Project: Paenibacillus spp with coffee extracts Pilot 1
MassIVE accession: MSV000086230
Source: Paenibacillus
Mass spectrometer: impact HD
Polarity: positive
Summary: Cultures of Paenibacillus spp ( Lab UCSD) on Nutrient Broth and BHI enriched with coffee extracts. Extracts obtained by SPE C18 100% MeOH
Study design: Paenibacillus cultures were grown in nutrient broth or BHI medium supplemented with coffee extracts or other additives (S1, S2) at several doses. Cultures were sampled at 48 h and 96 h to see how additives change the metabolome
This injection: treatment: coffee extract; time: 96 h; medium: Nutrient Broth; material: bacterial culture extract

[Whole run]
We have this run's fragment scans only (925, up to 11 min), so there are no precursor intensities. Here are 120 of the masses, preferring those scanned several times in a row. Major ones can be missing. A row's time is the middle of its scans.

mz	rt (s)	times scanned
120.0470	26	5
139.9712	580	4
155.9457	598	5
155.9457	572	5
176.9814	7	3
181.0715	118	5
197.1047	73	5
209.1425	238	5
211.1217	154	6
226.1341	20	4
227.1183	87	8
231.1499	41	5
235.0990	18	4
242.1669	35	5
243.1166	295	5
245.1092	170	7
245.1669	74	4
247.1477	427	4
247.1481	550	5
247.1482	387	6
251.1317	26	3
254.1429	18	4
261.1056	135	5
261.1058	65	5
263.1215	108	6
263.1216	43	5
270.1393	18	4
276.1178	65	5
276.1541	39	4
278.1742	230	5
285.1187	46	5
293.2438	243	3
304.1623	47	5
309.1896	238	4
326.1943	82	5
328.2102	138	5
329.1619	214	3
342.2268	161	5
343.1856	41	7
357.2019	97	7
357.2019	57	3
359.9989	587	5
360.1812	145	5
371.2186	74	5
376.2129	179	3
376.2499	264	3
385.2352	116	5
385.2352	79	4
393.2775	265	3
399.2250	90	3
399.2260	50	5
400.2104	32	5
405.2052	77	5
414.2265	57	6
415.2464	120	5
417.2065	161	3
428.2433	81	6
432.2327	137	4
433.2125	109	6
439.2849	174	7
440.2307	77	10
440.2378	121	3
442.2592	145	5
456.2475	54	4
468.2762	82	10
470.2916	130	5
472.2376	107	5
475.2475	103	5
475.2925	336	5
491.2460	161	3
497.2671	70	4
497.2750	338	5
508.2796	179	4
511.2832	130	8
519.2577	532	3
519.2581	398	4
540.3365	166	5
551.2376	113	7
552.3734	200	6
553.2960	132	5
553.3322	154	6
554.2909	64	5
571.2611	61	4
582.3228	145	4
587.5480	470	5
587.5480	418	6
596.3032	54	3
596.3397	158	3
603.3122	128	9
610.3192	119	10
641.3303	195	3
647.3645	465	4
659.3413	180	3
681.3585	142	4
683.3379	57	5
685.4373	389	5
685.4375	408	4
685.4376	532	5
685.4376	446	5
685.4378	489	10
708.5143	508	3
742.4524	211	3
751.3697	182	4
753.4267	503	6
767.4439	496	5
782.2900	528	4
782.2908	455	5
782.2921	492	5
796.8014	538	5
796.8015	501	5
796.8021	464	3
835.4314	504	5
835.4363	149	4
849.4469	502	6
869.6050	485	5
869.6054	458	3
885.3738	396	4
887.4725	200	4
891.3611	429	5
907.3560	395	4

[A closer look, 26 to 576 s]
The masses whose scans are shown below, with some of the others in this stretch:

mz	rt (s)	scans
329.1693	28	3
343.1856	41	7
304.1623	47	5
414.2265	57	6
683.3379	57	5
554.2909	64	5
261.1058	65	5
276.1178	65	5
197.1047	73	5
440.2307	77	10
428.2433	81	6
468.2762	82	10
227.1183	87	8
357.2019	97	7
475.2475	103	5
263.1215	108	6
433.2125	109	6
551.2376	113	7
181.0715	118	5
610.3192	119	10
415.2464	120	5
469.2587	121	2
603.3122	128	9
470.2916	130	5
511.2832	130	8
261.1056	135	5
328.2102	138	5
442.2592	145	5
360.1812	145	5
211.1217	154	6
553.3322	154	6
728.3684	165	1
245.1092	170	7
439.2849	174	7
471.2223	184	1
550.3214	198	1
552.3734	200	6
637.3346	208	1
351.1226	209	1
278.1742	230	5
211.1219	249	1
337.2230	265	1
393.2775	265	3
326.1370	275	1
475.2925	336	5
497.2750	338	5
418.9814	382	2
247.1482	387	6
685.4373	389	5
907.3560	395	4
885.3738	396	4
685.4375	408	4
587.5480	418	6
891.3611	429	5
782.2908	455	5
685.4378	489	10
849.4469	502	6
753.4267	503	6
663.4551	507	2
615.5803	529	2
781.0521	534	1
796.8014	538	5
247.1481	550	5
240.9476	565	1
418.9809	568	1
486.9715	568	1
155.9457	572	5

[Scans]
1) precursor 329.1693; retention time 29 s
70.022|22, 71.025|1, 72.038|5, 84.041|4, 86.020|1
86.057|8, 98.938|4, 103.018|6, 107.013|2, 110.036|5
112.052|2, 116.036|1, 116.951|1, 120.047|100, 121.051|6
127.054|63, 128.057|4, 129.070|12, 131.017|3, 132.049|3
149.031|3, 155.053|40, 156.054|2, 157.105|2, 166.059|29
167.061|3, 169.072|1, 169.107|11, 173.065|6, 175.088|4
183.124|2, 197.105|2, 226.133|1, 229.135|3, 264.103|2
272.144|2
By mass alone: 127.054 C10H7+. Candidate ion formulas, none certain: C19H25N2OS+, score 0.21.

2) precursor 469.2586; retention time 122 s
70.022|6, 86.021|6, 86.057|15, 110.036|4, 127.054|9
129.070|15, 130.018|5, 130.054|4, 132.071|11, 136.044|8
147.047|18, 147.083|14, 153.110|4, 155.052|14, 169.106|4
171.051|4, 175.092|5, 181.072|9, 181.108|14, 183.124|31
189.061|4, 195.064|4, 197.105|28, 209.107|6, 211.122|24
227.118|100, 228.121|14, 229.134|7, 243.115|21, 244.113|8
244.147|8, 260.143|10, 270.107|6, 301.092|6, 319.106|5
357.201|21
By mass alone: 127.054 C10H7+.

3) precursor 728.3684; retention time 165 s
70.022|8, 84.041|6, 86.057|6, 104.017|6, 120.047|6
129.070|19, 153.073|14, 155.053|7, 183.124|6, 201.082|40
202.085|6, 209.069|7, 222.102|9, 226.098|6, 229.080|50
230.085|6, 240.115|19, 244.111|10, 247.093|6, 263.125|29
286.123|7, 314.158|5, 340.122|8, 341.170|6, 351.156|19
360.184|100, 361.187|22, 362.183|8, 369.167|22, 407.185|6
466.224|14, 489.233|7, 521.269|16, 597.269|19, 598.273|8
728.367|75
Best formula C38H46FN9O5 as [M+H]+; not identified further.
Peak formulas, by exact mass: 728.367: C38H47FN9O5+ precursor | 240.115: C11H15FN3O2+ | 222.102: C14H12N3+ | 201.082: C12H10FN2+ | 183.124: C8H15N4O+

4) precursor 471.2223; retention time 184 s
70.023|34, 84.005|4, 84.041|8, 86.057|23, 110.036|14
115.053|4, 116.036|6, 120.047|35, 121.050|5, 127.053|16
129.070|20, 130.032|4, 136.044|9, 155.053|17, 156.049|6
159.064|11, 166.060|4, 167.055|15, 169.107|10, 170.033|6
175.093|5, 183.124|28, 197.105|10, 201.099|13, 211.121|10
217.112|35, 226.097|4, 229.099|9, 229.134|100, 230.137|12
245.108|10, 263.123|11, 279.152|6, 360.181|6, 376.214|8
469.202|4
By mass alone: 127.053 C10H7+.

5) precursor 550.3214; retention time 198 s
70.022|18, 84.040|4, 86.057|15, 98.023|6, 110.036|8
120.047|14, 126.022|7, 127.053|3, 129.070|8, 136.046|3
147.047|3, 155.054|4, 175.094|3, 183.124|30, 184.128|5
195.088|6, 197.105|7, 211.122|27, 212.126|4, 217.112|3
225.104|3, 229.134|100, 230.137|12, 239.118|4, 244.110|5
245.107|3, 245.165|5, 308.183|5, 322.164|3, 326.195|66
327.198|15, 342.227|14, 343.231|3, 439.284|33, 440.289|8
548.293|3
By mass alone: 98.023 C4H4NO2+.

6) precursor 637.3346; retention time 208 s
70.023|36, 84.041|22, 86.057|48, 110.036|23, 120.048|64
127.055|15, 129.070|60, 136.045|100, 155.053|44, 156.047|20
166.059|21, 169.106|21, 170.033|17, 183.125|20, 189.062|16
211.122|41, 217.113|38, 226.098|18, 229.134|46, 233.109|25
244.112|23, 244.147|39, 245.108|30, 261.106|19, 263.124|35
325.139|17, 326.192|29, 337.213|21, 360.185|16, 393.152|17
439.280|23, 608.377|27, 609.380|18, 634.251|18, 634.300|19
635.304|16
By mass alone: 127.055 C10H7+.

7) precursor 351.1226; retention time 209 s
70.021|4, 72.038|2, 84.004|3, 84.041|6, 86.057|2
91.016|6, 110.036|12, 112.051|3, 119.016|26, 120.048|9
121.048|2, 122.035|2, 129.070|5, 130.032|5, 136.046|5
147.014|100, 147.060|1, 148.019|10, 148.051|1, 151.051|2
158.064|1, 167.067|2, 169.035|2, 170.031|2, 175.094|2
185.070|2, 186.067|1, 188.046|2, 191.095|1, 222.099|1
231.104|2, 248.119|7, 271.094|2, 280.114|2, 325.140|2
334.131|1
Candidate ion formulas, none certain: C13H23N2O7S+, score 0.16.

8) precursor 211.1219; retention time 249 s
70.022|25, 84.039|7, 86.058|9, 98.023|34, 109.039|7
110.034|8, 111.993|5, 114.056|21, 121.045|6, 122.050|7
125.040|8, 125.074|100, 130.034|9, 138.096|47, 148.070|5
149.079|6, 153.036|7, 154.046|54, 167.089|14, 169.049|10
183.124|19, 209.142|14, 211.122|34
Unknown.

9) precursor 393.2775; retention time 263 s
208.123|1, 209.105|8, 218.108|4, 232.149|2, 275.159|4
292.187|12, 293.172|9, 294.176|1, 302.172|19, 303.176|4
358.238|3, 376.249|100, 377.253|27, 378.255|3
Losses from the precursor: NH3 to 376.249. Candidate ion formulas, none certain: C22H37N2O4+, score 0.26.

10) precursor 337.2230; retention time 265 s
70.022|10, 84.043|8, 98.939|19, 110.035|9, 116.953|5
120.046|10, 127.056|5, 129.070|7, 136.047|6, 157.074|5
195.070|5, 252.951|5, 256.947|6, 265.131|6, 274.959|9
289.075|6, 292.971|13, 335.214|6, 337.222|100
By mass alone: 110.035 C4H4N3O+.

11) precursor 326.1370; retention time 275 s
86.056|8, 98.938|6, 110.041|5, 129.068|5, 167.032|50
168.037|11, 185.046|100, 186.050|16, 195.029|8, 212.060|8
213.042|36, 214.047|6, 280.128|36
Candidate ion formulas, none certain: C14H20N3O6+, score 0.22.

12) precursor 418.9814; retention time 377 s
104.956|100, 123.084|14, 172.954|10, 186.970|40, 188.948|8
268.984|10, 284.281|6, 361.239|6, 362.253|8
Likely inorganic or metal-containing ion. Estimated probability 0.80.

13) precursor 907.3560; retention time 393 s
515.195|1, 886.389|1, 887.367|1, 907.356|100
Tentative composition C42H60NaO20+. A better scan would help confirm this.

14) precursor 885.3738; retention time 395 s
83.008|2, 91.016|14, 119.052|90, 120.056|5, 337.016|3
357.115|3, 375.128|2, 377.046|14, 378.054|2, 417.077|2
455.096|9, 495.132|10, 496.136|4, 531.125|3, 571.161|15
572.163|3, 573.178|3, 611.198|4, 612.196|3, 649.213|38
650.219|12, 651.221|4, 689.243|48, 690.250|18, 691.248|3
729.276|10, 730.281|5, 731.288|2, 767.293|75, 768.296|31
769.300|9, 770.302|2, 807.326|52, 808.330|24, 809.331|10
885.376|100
Tentative composition C42H61O20+. Another ion of the same compound would help confirm this. Estimated probability 0.69.
Peak formulas, by exact mass: 885.376: C42H61O20+ precursor | 807.326: C36H55O20+ (loss of C6H6) | 690.250: C34H42O15+• | 649.213: C31H37O15+ | 611.198: C28H35O15+ | 455.096: C23H19O10+

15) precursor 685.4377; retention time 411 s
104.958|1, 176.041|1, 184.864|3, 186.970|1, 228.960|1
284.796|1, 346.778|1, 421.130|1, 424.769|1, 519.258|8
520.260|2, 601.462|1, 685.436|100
Tentative composition C42H63NaO4P+. Another ion of the same compound would help confirm this.

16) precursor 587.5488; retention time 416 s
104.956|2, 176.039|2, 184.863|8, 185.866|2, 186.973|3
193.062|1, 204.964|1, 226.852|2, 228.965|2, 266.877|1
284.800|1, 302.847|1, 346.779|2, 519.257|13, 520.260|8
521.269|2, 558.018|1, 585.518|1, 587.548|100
Likely inorganic or metal-containing ion. A better scan would help confirm this. Estimated probability 0.78.

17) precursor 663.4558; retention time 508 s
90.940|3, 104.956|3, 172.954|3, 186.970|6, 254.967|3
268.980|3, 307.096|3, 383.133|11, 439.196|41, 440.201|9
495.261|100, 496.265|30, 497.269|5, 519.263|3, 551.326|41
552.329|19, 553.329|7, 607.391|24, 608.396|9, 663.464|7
Tentative composition C42H64O4P+. The call may need more than this one scan.

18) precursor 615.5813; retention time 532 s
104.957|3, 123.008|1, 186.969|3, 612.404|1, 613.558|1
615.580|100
Likely inorganic or metal-containing ion. Estimated probability 0.65.

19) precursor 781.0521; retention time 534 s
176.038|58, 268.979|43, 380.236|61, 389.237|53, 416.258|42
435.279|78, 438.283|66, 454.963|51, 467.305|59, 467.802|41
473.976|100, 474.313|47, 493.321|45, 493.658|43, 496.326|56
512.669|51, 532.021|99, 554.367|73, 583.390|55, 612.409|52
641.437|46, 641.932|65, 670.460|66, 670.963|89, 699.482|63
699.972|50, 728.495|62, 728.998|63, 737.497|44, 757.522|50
Tentative composition C34H21O22+. A better scan would help confirm this. Much of the strong signal is not assigned to this ion.

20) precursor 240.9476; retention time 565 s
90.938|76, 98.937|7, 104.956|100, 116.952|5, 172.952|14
Likely inorganic or metal-containing ion. Estimated probability 0.80.

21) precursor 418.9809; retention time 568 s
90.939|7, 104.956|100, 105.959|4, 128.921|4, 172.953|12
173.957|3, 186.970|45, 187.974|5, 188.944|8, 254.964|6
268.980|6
Likely inorganic or metal-containing ion. Estimated probability 0.80.

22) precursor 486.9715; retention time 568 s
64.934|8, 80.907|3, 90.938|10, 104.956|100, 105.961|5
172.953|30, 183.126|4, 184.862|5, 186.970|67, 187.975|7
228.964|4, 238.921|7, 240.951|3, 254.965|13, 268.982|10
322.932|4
Likely inorganic or metal-containing ion. Estimated probability 0.80.

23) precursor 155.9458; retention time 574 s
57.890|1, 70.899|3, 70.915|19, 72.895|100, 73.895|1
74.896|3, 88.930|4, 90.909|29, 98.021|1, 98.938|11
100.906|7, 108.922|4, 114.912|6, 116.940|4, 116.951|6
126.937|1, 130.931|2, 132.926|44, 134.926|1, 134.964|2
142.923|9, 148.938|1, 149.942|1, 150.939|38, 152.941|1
Likely inorganic or metal-containing ion. Estimated probability 0.80.

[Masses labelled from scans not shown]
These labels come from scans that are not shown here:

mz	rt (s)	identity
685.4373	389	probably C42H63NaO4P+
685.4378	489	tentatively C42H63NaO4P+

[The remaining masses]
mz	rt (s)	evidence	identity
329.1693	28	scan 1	unassigned
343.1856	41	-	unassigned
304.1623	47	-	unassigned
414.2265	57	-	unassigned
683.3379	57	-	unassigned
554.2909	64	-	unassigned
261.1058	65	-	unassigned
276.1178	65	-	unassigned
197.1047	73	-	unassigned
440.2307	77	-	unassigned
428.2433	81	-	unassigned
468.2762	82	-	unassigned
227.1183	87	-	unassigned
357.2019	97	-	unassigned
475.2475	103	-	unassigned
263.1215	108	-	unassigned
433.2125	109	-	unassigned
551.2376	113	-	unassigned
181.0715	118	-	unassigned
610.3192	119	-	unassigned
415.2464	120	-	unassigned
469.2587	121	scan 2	unassigned
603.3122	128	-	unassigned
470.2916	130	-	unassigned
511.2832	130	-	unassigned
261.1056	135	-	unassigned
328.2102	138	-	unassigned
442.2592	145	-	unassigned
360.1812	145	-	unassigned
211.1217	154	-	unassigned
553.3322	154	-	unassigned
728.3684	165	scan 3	probably C38H46FN9O5 [M+H]+
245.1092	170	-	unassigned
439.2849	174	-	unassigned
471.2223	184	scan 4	unassigned
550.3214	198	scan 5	unassigned
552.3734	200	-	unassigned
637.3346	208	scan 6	unassigned
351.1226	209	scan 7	unassigned
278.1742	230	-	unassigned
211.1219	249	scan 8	unassigned
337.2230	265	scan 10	unassigned
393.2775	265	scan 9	unassigned
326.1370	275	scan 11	unassigned
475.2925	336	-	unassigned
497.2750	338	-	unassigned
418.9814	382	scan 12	probably an inorganic or metal-containing ion
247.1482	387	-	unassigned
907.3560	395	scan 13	tentatively C42H60NaO20+
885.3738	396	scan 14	tentatively C42H61O20+
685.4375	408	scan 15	tentatively C42H63NaO4P+
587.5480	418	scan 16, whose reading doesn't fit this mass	unassigned
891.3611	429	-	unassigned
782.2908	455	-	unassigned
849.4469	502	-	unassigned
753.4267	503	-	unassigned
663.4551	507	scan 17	tentatively C42H64O4P+
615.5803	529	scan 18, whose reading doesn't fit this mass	unassigned
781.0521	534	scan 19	tentatively C34H21O22+ (the spectrum may be mixed)
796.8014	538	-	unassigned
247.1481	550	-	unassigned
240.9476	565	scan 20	probably an inorganic or metal-containing ion
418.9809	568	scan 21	probably an inorganic or metal-containing ion
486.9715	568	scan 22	probably an inorganic or metal-containing ion
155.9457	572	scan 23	probably an inorganic or metal-containing ion